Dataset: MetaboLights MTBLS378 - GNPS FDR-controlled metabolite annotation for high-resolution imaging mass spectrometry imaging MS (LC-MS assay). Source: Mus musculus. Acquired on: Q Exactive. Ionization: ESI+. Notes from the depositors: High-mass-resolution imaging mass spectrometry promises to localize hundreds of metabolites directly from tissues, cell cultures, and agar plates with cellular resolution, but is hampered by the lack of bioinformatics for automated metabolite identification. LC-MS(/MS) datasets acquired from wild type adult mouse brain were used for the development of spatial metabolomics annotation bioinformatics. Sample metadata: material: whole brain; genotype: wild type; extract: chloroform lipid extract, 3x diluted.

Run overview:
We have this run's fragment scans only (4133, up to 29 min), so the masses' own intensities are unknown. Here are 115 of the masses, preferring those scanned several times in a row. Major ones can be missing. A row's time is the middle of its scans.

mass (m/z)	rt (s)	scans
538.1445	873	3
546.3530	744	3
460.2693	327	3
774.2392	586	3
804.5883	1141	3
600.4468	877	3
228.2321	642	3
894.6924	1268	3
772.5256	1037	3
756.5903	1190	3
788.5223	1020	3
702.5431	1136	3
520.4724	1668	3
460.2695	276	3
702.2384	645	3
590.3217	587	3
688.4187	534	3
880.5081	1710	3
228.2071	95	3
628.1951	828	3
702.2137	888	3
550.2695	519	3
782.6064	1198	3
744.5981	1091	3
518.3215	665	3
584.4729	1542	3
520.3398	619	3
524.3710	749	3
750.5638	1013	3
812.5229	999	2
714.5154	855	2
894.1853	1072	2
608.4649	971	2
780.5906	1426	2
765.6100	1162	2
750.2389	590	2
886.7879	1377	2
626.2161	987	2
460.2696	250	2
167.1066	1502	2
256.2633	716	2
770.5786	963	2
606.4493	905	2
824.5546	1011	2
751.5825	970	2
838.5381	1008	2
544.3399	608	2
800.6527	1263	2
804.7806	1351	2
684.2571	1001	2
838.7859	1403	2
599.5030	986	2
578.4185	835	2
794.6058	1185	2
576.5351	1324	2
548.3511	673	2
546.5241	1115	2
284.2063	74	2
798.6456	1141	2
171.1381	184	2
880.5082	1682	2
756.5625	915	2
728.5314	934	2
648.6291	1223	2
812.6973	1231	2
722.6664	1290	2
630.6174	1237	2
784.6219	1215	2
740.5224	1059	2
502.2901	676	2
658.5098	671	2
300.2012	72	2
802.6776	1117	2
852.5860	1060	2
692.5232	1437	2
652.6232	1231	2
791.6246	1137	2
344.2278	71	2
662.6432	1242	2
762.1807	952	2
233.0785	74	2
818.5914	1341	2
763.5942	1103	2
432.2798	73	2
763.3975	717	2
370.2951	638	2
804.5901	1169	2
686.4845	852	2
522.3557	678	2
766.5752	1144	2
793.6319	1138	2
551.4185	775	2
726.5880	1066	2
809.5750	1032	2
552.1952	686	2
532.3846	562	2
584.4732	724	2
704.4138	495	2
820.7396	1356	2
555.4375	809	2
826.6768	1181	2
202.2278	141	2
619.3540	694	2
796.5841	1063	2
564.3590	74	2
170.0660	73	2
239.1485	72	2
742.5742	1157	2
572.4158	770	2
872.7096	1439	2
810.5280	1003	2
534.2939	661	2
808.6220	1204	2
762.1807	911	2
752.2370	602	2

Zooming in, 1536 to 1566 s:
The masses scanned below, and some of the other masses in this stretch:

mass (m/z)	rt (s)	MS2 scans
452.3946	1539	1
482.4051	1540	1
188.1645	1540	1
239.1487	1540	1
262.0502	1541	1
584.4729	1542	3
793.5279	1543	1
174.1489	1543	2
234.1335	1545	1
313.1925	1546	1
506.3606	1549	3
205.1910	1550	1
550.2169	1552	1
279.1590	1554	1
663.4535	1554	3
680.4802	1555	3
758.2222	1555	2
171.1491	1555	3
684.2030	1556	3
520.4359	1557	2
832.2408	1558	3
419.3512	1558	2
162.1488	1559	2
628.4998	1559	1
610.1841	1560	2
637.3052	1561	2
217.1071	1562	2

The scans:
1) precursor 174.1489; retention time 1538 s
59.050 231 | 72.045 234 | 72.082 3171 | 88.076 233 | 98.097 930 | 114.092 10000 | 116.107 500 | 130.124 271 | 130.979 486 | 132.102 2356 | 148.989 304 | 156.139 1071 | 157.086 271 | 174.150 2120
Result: Ion C9H20NO2+, likely [M+H]+ of C9H19NO2; structure open.
Fragment ions:
174.150: C9H20NO2+ precursor
156.139: C9H18NO+ (loss of H2O)
132.102: C6H14NO2+ (loss of C3H6)
116.107: C6H14NO+ (loss of C3H6O)
114.092: C6H12NO+ (loss of C3H8O)
98.097: C6H12N+ (loss of C3H8O2)
72.082: C4H10N+
Chance of each structure for C9H19NO2 [M+H]+:
CC(=O)CC(C)NC(C)(C)CO (in silico): 14%
other: 86%

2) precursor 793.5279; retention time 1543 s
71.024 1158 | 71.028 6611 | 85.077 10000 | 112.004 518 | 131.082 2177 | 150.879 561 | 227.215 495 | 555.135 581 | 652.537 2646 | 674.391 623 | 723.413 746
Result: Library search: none. Formula: undetermined. By mass alone: 131.082 C5H11N2O2+, 85.077 C4H9N2+, 71.024 C2H3N2O+.

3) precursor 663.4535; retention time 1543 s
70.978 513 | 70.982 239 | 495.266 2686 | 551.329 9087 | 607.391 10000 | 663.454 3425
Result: Likely Tris(2,4-di-tert-butylphenyl)phosphate, CC(C)(C)c1ccc(OP(=O)(Oc2ccc(C(C)(C)C)cc2C(C)(C)C)Oc2ccc(C(C)(C)C)cc2C(C)(C)C)c(C(C)(C)C)c1 (C42H63O4P, [M+H]+). Likely class: Organic phosphoric acids and derivatives.
Fragment ions:
663.454: C42H64O4P+ precursor
607.391: C38H56O4P+ (loss of C4H8)
551.329: C34H48O4P+
495.266: C30H40O4P+
Chance of each structure for C42H63O4P [M+H]+:
Tris(2,4-di-tert-butylphenyl)phosphate, CC(C)(C)c1ccc(OP(=O)(Oc2ccc(C(C)(C)C)cc2C(C)(C)C)Oc2ccc(C(C)(C)C)cc2C(C)(C)C)c(C(C)(C)C)c1: 77%
other: 23%

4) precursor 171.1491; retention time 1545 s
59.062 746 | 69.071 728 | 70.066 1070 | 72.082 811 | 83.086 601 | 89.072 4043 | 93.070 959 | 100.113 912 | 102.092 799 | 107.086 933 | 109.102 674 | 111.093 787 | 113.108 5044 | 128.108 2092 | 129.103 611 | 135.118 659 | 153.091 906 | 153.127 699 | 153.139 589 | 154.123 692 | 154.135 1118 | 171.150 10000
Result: Ion C9H19N2O+, likely [M+H]+ of C9H18N2O; structure open.
Fragment ions:
171.150: C9H19N2O+ precursor
154.123: C9H16NO+ (loss of NH3)
153.139: C9H17N2+ (loss of H2O)
129.103: C6H13N2O+ (loss of C3H6)
128.108: C7H14NO+ (loss of C2H5N)
113.108: C6H13N2+ (loss of C3H6O)
111.093: C6H11N2+ (loss of C3H8O)
109.102: C8H13+ (loss of CH6N2O)
107.086: C8H11+
102.092: C5H12NO+ (loss of C4H7N)
100.113: C6H14N+ (loss of C3H5NO)
93.070: C7H9+
89.072: C3H9N2O+ (loss of C6H10)
83.086: C6H11+ (loss of C3H8N2O)
70.066: C4H8N+
69.071: C5H9+

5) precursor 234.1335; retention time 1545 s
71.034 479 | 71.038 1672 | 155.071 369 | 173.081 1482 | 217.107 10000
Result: Lactone G (AA-DEG), O=C1CCCCC(=O)OCCOCCO1 or a close isomer (C10H16O5, [M+NH4]+).
Fragment ions:
217.107: C10H17O5+ (loss of NH3)
173.081: C8H13O4+ (loss of C2H7NO)
Chance of each structure for C10H16O5 [M+NH4]+:
Lactone G (AA-DEG), O=C1CCCCC(=O)OCCOCCO1: 45%
other: 55%

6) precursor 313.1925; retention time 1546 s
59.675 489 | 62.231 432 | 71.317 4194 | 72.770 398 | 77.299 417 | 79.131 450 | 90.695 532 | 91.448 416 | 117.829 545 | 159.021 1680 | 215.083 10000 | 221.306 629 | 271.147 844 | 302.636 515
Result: Ion C17H30O3P+, likely [M+H]+ of C17H29O3P; structure open. Likely class: Benzene and substituted derivatives.
Fragment ions:
271.147: C14H24O3P+ (loss of C3H6)
215.083: C10H16O3P+ (loss of C7H14)
159.021: C6H8O3P+

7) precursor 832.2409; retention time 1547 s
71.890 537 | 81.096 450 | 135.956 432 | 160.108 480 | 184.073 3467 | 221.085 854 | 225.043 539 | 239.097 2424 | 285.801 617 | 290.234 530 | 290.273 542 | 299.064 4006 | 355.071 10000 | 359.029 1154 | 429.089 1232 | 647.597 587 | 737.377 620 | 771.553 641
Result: Reads as siloxane background ion.

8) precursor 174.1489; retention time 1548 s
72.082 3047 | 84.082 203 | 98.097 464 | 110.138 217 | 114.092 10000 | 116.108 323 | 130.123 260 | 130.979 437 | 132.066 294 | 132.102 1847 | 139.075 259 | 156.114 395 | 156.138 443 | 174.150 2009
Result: Ion C9H20NO2+, likely [M+H]+ of C9H19NO2; structure open.
Fragment ions:
174.150: C9H20NO2+ precursor
156.138: C9H18NO+ (loss of H2O)
132.102: C6H14NO2+ (loss of C3H6)
114.092: C6H12NO+ (loss of C3H8O)
98.097: C6H12N+ (loss of C3H8O2)
72.082: C4H10N+
Chance of each structure for C9H19NO2 [M+H]+:
CC(=O)CC(C)NC(C)(C)CO (in silico): 14%
other: 86%

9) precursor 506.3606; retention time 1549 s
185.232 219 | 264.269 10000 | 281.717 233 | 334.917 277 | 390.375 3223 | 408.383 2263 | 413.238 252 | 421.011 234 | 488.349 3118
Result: A weak lead: CerP 26:1;O2, C26H52NO6P, [M+H]+. This ion alone may not settle the call.
Fragment ions:
488.349: C26H51NO5P+ (loss of H2O)
408.383: C26H50NO2+ (loss of H3PO4)
264.269: C18H34N+

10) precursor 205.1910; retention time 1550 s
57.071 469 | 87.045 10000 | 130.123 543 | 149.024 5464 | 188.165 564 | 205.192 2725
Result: Best ion formula, uncertain: C10H25N2O2+. This ion alone may not settle the call.
Fragment ions:
205.192: C10H25N2O2+ precursor
188.165: C10H22NO2+ (loss of NH3)
130.123: C7H16NO+ (loss of C3H9NO)
87.045: C4H7O2+
57.071: C4H9+

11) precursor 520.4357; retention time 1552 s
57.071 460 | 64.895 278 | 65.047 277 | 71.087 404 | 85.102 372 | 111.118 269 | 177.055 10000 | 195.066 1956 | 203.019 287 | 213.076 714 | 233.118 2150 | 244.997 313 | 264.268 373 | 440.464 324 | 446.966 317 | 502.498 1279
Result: Ion C32H58NO4+, likely [M+NH4]+ of C32H54O4; structure open.
Fragment ions:
233.118: C14H17O3+
195.066: C10H11O4+
177.055: C10H9O3+
71.087: C5H11+
57.071: C4H9+

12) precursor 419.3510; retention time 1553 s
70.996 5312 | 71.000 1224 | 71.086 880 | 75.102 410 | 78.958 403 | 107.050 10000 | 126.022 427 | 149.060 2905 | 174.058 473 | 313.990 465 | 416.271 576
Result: Best ion formula, uncertain: C27H47O3+. A better scan would help confirm this.
Fragment ions:
149.060: C9H9O2+
107.050: C7H7O+
71.086: C5H11+
Chance of each structure for C27H46O3 [M+H]+:
octadecyl 3-(4-hydroxyphenyl)propanoate, CCCCCCCCCCCCCCCCCCOC(=O)CCc1ccc(O)cc1: 14%
3-(4-hydroxyphenyl)propyl octadecanoate, CCCCCCCCCCCCCCCCCC(=O)OCCCc1ccc(O)cc1: 6%
21-(4-hydroxyphenyl)henicosanoic acid, O=C(O)CCCCCCCCCCCCCCCCCCCCc1ccc(O)cc1: 5%
3-(4-octadecoxyphenyl)propanoic acid, CCCCCCCCCCCCCCCCCCOc1ccc(CCC(=O)O)cc1: 3%
other: 72%

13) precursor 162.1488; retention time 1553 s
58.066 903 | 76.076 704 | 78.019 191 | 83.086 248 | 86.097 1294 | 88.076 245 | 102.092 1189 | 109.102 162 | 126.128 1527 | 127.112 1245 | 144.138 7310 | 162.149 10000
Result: The ion is C8H20NO2+.
Fragment ions:
162.149: C8H20NO2+ precursor
144.138: C8H18NO+ (loss of H2O)
127.112: C8H15O+ (loss of H2O + NH3)
126.128: C8H16N+ (loss of 2 H2O)
102.092: C5H12NO+ (loss of C3H8O)
86.097: C5H12N+ (loss of C3H8O2)
76.076: C3H10NO+ (loss of C5H10O)
58.066: C3H8N+

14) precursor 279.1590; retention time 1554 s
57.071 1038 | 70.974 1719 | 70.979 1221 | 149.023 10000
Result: Ion C16H23O4+, likely [M+H]+ of C16H22O4; structure open.
Fragment ions:
149.023: C8H5O3+
57.071: C4H9+

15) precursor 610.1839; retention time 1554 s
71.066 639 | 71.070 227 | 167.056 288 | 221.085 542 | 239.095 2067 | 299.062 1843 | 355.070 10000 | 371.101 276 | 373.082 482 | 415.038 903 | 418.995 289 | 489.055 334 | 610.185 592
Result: Reads as siloxane background ion.

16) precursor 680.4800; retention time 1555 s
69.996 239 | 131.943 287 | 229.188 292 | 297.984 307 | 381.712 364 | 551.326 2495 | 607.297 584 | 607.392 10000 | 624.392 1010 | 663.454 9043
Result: Tentatively Tris(2,4-di-tert-butylphenyl)phosphate, CC(C)(C)c1ccc(OP(=O)(Oc2ccc(C(C)(C)C)cc2C(C)(C)C)Oc2ccc(C(C)(C)C)cc2C(C)(C)C)c(C(C)(C)C)c1 (C42H63O4P, [M+NH4]+). Likely class: Organic phosphoric acids and derivatives. A better scan would help confirm this.
Fragment ions:
663.454: C42H64O4P+ (loss of NH3)
607.392: C38H56O4P+ (loss of C4H11N)
551.326: C34H48O4P+
Chance of each structure for C42H63O4P [M+NH4]+:
Tris(2,4-di-tert-butylphenyl)phosphate, CC(C)(C)c1ccc(OP(=O)(Oc2ccc(C(C)(C)C)cc2C(C)(C)C)Oc2ccc(C(C)(C)C)cc2C(C)(C)C)c(C(C)(C)C)c1: 68%
tris(3,5-ditert-butylphenyl) phosphate, CC(C)(C)c1cc(OP(=O)(Oc2cc(C(C)(C)C)cc(C(C)(C)C)c2)Oc2cc(C(C)(C)C)cc(C(C)(C)C)c2)cc(C(C)(C)C)c1: 3%
other: 29%

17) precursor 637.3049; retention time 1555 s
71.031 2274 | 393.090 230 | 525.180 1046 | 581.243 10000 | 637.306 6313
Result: Best ion formula, uncertain: C33H51O8P2+. This ion alone may not settle the call.
Fragment ions:
637.306: C33H51O8P2+ precursor
581.243: C29H43O8P2+ (loss of C4H8)
525.180: C25H35O8P2+

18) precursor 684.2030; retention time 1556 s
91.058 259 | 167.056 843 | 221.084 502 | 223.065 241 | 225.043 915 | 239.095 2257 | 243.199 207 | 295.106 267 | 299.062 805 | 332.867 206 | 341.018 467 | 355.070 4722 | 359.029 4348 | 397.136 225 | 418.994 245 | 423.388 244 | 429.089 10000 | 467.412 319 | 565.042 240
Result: Reads as siloxane background ion.

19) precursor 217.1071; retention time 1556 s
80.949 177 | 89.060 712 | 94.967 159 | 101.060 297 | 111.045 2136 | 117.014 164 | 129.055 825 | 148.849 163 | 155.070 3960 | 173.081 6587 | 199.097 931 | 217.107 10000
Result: Ion C10H17O5+, likely [M+H]+ of C10H16O5; structure open. A better scan would help confirm this.
Fragment ions:
217.107: C10H17O5+ precursor
199.097: C10H15O4+ (loss of H2O)
173.081: C8H13O4+ (loss of C2H4O)
155.070: C8H11O3+ (loss of C2H6O2)
129.055: C6H9O3+ (loss of C4H8O2)
111.045: C6H7O2+
101.060: C5H9O2+
89.060: C4H9O2+
Chance of each structure:
Lactone G (AA-DEG), O=C1CCCCC(=O)OCCOCCO1 as [M+H]+: 23%
bis(2-hydroxyethyl) hexanedioate, O=C(CCCCC(=O)OCCO)OCCO as [M+H-H2O]+: 4%
other: 73%

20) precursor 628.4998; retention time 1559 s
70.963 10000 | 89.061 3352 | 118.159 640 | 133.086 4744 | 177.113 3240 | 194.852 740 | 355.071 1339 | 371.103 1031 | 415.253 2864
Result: Best ion formula, uncertain: C32H70NO10+.
Fragment ions:
415.253: C18H39O10+
177.113: C8H17O4+
133.086: C6H13O3+
89.061: C4H9O2+

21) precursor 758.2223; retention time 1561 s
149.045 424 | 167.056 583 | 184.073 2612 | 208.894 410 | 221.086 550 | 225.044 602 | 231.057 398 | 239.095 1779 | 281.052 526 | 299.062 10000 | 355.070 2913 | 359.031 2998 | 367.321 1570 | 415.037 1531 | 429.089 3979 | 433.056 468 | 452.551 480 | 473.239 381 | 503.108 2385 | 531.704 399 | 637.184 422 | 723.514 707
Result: Reads as siloxane background ion.

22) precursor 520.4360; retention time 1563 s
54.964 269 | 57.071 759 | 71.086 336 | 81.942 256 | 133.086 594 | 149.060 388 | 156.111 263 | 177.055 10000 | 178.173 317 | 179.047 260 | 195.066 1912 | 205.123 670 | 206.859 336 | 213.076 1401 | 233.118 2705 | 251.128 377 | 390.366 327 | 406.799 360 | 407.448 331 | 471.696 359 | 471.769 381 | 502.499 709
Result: Ion C32H58NO4+, likely [M+NH4]+ of C32H54O4; structure open.
Fragment ions:
233.118: C14H17O3+
205.123: C13H17O2+
195.066: C10H11O4+
177.055: C10H9O3+
57.071: C4H9+

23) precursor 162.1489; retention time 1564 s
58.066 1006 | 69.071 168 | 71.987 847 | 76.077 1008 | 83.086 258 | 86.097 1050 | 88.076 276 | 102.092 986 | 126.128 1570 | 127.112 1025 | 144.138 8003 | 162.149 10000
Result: The ion is C8H20NO2+.
Fragment ions:
162.149: C8H20NO2+ precursor
144.138: C8H18NO+ (loss of H2O)
127.112: C8H15O+ (loss of H2O + NH3)
126.128: C8H16N+ (loss of 2 H2O)
102.092: C5H12NO+ (loss of C3H8O)
86.097: C5H12N+ (loss of C3H8O2)
76.077: C3H10NO+ (loss of C5H10O)
58.066: C3H8N+

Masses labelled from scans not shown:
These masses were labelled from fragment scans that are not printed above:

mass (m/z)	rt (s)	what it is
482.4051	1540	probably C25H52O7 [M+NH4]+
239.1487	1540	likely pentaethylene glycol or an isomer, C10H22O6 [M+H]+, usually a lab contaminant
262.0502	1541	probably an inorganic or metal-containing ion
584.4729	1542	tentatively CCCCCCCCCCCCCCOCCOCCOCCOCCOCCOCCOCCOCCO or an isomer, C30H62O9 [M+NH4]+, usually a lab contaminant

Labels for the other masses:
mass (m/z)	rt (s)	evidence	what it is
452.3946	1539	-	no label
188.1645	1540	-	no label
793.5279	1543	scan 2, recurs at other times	no label (perhaps background, or a peak's tail)
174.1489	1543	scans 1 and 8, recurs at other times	probably C9H19NO2 [M+H]+ (perhaps background, or a peak's tail)
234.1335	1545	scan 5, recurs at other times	Lactone G (AA-DEG) or an isomer, C10H16O5 [M+NH4]+, usually a lab contaminant (perhaps background, or a peak's tail)
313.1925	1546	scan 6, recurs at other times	probably C17H29O3P [M+H]+ (perhaps background, or a peak's tail)
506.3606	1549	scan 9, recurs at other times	tentatively CerP 26:1;O2, C26H52NO6P [M+H]+, often an added standard (perhaps background, or a peak's tail)
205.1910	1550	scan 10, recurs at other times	tentatively C10H25N2O2+ (perhaps background, or a peak's tail)
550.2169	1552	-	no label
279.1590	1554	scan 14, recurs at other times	probably C16H22O4 [M+H]+ (perhaps background, or a peak's tail)
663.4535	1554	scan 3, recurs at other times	likely Tris(2,4-di-tert-butylphenyl)phosphate, C42H63O4P [M+H]+, usually a lab contaminant (perhaps background, or a peak's tail)
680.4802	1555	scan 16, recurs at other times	tentatively Tris(2,4-di-tert-butylphenyl)phosphate, C42H63O4P [M+NH4]+, usually a lab contaminant (perhaps background, or a peak's tail)
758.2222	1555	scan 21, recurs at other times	probably a siloxane background ion (perhaps background, or a peak's tail)
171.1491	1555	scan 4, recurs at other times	probably C9H18N2O [M+H]+ (perhaps background, or a peak's tail)
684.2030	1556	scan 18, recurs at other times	probably a siloxane background ion (perhaps background, or a peak's tail)
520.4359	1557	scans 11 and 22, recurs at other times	probably C32H54O4 [M+NH4]+ (perhaps background, or a peak's tail)
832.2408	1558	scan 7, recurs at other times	probably a siloxane background ion (perhaps background, or a peak's tail)
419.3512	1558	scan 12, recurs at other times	tentatively C27H47O3+ (perhaps background, or a peak's tail)
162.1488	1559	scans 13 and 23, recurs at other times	C8H20NO2+ (perhaps background, or a peak's tail)
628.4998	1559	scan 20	tentatively C32H70NO10+
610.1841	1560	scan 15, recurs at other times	probably a siloxane background ion (perhaps background, or a peak's tail)
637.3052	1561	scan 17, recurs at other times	tentatively C33H51O8P2+ (perhaps background, or a peak's tail)
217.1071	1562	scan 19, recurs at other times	probably C10H16O5 [M+H]+ (perhaps background, or a peak's tail)